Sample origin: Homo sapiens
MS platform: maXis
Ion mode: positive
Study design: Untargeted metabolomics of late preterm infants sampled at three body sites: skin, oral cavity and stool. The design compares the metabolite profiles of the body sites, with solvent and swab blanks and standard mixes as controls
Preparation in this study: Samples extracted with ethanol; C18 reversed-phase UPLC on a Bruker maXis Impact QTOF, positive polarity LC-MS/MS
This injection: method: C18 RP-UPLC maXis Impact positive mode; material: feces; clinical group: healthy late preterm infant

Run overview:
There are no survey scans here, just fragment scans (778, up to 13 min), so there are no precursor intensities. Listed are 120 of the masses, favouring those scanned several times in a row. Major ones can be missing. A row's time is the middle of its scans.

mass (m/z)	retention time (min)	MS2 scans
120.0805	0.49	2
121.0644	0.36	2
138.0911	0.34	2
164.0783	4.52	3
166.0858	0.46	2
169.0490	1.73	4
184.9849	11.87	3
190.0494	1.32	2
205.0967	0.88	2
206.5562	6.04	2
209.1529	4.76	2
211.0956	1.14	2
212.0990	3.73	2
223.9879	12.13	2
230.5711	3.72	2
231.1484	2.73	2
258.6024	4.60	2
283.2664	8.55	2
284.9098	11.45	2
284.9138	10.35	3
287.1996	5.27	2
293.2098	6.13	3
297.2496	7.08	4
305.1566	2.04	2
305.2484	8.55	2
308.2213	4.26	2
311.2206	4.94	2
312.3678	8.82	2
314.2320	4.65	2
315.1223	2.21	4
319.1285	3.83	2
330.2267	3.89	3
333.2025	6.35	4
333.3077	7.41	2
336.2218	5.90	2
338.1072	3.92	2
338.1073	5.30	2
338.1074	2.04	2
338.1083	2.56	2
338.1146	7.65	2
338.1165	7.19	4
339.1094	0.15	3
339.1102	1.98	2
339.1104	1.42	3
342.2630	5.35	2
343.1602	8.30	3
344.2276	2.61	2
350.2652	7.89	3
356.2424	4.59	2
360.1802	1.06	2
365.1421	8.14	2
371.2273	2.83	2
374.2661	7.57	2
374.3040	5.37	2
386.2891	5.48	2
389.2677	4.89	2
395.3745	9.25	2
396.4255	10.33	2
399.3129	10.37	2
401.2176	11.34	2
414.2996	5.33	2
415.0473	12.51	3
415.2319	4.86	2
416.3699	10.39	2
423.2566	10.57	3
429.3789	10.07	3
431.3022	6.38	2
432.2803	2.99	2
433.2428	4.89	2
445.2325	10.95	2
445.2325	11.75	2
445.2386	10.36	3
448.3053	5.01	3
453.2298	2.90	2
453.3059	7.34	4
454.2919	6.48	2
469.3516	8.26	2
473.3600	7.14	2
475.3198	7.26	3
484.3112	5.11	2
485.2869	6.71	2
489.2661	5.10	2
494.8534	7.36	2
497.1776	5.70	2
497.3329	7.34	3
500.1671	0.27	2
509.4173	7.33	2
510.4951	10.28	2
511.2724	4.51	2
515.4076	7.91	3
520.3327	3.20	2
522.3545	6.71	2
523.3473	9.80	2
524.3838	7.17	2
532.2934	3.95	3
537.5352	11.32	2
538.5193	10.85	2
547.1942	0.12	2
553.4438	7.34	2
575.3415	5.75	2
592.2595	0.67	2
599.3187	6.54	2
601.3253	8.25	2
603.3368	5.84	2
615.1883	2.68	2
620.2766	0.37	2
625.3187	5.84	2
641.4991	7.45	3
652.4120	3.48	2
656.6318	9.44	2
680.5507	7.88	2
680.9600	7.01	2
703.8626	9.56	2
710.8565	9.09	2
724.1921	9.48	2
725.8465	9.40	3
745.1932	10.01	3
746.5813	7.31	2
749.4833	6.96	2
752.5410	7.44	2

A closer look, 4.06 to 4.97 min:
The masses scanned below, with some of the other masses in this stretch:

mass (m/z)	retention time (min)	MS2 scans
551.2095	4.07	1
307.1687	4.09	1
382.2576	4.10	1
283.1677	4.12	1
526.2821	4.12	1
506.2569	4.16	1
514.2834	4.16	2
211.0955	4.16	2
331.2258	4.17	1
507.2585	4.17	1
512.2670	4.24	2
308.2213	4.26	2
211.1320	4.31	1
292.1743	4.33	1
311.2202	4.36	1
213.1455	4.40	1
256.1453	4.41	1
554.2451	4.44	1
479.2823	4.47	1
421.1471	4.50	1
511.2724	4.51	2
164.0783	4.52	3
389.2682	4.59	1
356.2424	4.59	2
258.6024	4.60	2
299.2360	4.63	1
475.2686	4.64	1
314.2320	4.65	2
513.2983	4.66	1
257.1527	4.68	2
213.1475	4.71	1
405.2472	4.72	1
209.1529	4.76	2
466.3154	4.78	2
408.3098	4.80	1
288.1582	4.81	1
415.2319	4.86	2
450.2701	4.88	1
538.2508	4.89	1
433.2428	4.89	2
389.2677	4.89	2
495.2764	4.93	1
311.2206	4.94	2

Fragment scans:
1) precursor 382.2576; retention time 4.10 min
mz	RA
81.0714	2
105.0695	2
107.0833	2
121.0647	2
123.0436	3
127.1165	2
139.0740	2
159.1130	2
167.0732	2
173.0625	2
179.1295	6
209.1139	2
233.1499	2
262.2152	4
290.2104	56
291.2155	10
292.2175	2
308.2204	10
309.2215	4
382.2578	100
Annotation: Fragment formulas: 308.2204 C18H30NO3+, 290.2104 C18H28NO2+, 262.2152 C17H28NO+. C21H36NO5+; most likely C21H35NO5 as [M+H]+. No structure assigned.

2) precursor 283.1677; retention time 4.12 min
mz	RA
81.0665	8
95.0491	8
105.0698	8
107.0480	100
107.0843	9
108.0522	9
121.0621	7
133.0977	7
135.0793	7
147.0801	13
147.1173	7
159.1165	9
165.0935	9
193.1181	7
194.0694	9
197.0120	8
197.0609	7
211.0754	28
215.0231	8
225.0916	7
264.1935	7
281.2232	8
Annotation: Peaks explained: 211.0754 C14H11O2+, 159.1165 C12H15+, 147.0801 C10H11O+, 107.0843 C8H11+, 107.0480 C7H7O+, 95.0491 C6H7O+. Tentative composition C19H23O2+.

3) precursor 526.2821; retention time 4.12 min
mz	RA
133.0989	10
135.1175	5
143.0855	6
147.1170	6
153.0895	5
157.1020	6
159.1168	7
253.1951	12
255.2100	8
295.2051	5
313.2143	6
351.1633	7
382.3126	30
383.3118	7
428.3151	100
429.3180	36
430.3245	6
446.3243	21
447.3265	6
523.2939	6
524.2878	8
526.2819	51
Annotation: Losses from the precursor: SO3 to 446.3243. Assigned ions: 446.3243 C27H44NO4+, 428.3151 C27H42NO3+, 253.1951 C19H25+. Tentative composition C27H44NO7S+.

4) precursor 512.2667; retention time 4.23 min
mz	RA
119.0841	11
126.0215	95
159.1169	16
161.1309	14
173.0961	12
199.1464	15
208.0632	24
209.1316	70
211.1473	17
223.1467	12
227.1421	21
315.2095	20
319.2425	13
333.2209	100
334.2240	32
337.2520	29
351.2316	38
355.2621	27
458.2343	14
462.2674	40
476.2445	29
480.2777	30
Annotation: Fragments: 333.2209 C24H29O+, 209.1316 C16H17+, 126.0215 C2H8NO3S+. Level 3: related to the [M+H]+ ion of taurohyocholic acid, CC(CCC(=O)NCCS(=O)(=O)O)C1CCC2C3C(O)C(O)C4CC(O)CCC4(C)C3CCC12C, with -H4 (-4.0313 Da). That gives C26H41NO7S ([M+H]+). Treat the relationship as a lead only.

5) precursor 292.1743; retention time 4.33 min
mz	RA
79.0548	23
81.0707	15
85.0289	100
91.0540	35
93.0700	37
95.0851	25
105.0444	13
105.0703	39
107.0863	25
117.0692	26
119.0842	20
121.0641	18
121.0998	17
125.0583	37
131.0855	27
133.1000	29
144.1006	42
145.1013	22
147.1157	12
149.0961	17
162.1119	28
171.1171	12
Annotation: Assigned ions: 144.1006 C7H14NO2+, 85.0289 C4H5O2+. Fragments are those of a acylcarnitine. Mass fits CAR 6:0;O2, C13H25NO6, as [M+H]+.

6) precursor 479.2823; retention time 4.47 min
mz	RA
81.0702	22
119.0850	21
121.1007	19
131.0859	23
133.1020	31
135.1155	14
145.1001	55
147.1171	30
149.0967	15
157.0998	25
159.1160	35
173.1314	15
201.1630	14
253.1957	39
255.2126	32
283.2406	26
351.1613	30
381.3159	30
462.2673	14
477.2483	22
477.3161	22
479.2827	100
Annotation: Small ions: 159.1160 C12H15+, 147.1171 C11H15+, 145.1001 C11H13+, 119.0850 C9H11+, 81.0702 C6H9+. Formula: undetermined. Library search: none.

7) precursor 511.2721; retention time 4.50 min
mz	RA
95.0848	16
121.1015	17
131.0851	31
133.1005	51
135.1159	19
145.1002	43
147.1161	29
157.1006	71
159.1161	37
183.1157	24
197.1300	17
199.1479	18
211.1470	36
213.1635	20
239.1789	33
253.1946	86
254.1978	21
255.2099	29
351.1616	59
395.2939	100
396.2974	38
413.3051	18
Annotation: Assigned ions: 351.1616 C19H27O4S+, 253.1946 C19H25+, 157.1006 C12H13+. C27H43O7S+; most likely C27H42O7S as [M+H]+. No structure assigned.

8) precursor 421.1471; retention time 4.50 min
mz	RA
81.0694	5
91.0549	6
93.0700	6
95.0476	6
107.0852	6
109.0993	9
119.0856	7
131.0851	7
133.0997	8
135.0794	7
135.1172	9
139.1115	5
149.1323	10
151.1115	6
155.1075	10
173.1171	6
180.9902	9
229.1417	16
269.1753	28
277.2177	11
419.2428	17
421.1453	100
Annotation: Tentative composition C19H26NaO9+. This scan alone may not settle the call.

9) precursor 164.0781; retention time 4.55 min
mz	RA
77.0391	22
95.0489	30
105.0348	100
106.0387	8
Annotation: Tentative composition C10H11O2+. The selected precursor is its M+1 isotope peak.

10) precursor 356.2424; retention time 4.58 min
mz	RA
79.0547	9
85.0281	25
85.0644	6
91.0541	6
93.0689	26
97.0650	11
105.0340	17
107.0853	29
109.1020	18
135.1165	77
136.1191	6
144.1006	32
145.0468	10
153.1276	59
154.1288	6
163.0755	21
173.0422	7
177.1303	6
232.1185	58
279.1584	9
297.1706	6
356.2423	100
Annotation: Assigned ions: 153.1276 C10H17O+, 144.1006 C7H14NO2+, 135.1165 C10H15+, 107.0853 C8H11+, 93.0689 C7H9+, 85.0281 C4H5O2+. C19H34NO5+; most likely C19H33NO5 as [M+H]+. No structure assigned. Likely class: Fatty Acyls.

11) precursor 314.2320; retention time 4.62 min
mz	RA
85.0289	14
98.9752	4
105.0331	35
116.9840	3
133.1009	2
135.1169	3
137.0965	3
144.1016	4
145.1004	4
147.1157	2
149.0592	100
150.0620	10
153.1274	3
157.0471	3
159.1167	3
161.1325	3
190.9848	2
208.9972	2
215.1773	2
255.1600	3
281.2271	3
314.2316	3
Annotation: Ion formula C17H32NO4+; adduct and structure open. This scan alone may not settle the call.

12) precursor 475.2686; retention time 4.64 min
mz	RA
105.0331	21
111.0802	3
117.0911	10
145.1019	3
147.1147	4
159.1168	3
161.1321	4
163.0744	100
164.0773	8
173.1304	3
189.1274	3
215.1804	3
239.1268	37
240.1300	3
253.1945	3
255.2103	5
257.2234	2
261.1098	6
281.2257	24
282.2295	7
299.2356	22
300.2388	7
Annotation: Losses from the precursor: C6H8O6 to 299.2356. Peaks explained: 299.2356 C21H31O+, 281.2257 C21H29+, 239.1268 C13H19O4+, 163.0744 C10H11O2+, 117.0911 C6H13O2+, 105.0331 C7H5O+. Tentative composition C27H39O7+.

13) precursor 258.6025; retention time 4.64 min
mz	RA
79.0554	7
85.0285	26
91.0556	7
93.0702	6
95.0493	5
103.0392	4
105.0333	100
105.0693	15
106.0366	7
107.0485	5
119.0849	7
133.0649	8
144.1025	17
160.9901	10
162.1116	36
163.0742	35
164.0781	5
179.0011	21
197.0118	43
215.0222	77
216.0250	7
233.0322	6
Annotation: Formula: undetermined. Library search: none.

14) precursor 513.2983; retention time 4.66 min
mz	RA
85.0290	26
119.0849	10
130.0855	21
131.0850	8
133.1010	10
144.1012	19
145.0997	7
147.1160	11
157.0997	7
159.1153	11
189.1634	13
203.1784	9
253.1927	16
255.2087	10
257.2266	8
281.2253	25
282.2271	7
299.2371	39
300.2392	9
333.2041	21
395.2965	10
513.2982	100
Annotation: Small ions: 147.1160 C11H15+, 133.1010 C10H13+, 131.0850 C10H11+, 119.0849 C9H11+. Formula: undetermined. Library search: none.

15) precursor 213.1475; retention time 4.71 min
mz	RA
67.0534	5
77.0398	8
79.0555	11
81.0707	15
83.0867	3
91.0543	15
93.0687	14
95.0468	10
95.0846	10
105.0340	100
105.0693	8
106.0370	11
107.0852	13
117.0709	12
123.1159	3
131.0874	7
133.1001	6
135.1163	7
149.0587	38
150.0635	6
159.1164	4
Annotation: Tentative composition C12H21O3+. Another ion of the same compound would help confirm this.

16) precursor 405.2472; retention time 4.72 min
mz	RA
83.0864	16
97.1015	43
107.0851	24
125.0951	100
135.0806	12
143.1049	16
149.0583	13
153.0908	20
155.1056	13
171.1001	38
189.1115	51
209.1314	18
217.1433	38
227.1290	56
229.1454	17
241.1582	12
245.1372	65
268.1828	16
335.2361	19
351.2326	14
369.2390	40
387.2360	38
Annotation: Losses from the precursor: H2O to 387.2360. Fragments: 387.2360 C20H35O7+, 245.1372 C12H21O5+, 217.1433 C11H21O4+, 189.1115 C9H17O4+, 125.0951 C8H13O+, 97.1015 C7H13+. Tentative composition C20H37O8+.

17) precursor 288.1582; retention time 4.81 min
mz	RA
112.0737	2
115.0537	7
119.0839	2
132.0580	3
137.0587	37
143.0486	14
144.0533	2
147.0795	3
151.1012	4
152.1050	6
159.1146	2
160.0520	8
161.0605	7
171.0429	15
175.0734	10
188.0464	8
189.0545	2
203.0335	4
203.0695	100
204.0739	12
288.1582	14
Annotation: Assigned ions: 203.0695 C12H11O3+, 171.0429 C11H7O2+, 143.0486 C10H7O+, 137.0587 C8H9O2+. Ion formula C17H22NO3+; adduct and structure open. Likely class: Phenols.

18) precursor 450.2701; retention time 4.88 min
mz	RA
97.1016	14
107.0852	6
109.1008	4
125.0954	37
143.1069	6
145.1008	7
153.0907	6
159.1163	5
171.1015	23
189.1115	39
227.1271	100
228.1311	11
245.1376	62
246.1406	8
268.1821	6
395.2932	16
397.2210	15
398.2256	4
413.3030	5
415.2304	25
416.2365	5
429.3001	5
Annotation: Fragments: 245.1376 C12H21O5+, 227.1271 C12H19O4+, 189.1115 C9H17O4+, 125.0954 C8H13O+. Tentative composition C21H40NO9+.

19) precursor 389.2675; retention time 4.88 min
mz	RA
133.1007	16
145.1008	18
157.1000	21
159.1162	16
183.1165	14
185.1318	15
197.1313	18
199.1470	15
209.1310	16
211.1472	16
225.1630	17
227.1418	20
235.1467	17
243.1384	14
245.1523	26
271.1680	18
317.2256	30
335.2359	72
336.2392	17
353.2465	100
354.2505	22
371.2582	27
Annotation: Losses from the precursor: 2 H2O to 353.2465, 3 H2O to 335.2359. Peaks explained: 353.2465 C24H33O2+, 335.2359 C24H31O+. Likely 7-Ketodeoxycholic acid, CC(CCC(=O)O)C1CCC2C3C(=O)CC4CC(O)CCC4(C)C3CC(O)C12C (C24H38O5, [M+H-H2O]+). Likely class: Steroids and steroid derivatives.
Candidates, with the chance of each:
  0.74 7-Ketodeoxycholic acid, CC(CCC(=O)O)C1CCC2C3C(=O)CC4CC(O)CCC4(C)C3CC(O)C12C as [M+H-H2O]+
  0.04 9(11),(5beta)-Cholenic acid-3alpha-ol-12-one, CC(CCC(=O)O)C1CCC2C3CCC4CC(O)CCC4(C)C3=CC(=O)C12C as [M+H]+
  0.22 none of these

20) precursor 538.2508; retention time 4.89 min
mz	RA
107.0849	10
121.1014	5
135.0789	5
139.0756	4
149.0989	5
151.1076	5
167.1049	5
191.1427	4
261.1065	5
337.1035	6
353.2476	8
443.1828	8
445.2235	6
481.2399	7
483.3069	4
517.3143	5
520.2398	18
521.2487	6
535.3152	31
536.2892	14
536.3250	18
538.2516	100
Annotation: Losses from the precursor: H2O to 520.2398. Small ions: 151.1076 C5H15N2O3+, 139.0756 C8H11O2+, 121.1014 C9H13+, 107.0849 C8H11+. Formula: undetermined. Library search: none.

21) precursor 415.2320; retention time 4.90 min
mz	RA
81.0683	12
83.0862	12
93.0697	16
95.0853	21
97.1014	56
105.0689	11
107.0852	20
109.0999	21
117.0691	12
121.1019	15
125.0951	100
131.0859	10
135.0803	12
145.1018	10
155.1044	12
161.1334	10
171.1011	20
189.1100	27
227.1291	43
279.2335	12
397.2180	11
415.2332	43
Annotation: C21H35O8+; most likely C21H34O8 as [M+H]+. No structure assigned.

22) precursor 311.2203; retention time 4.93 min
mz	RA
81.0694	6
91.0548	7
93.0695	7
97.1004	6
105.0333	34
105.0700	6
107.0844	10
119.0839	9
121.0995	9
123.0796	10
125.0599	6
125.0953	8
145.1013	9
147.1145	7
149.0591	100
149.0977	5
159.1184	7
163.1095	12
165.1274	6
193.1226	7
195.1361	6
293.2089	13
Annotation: Losses from the precursor: H2O to 293.2089. Ion formula C18H31O4+; adduct and structure open. This scan alone may not settle the call.

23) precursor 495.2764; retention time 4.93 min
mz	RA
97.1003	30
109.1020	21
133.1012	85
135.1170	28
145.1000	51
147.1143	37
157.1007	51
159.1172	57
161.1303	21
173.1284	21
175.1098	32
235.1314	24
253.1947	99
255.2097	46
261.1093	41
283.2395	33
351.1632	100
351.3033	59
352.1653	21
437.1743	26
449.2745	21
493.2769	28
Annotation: Small ions: 157.1007 C12H13+, 145.1000 C11H13+, 135.1170 C10H15+, 133.1012 C10H13+, 97.1003 C7H13+. Formula: undetermined. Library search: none.

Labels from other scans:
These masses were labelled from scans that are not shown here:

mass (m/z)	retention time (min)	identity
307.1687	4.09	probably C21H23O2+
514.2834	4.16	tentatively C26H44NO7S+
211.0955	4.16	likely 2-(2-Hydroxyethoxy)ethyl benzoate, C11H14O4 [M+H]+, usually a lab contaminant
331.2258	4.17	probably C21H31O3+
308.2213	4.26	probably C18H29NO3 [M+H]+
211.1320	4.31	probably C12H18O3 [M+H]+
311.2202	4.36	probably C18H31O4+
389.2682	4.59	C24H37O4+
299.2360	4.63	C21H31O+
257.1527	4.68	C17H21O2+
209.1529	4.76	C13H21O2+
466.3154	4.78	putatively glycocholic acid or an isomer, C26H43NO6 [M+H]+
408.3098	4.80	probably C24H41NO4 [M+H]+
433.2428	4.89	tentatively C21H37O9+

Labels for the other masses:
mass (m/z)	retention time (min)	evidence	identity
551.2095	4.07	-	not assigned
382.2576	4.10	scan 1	probably C21H35NO5 [M+H]+
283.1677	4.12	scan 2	tentatively C19H23O2+
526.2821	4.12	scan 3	tentatively C27H44NO7S+
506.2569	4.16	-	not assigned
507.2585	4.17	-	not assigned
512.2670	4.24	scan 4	probably C26H41NO7S [M+H]+
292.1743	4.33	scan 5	CAR 6:0;O2, C13H25NO6 [M+H]+
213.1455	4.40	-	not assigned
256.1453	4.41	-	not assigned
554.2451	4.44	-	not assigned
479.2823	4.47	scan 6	not assigned
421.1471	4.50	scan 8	tentatively C19H26NaO9+
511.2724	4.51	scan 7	probably C27H42O7S [M+H]+
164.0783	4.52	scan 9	perhaps an isotope peak of C10H11O2+
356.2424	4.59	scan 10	probably C19H33NO5 [M+H]+
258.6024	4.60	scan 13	not assigned
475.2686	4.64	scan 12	tentatively C27H39O7+
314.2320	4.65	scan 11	probably C17H32NO4+
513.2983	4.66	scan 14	not assigned
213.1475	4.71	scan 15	tentatively C12H21O3+
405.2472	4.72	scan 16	tentatively C20H37O8+
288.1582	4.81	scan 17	C17H22NO3+
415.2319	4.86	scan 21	probably C21H34O8 [M+H]+
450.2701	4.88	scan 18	tentatively C21H40NO9+
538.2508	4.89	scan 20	not assigned
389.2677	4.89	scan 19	likely 7-Ketodeoxycholic acid, C24H38O5 [M+H-H2O]+
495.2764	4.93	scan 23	not assigned
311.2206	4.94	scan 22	probably C18H31O4+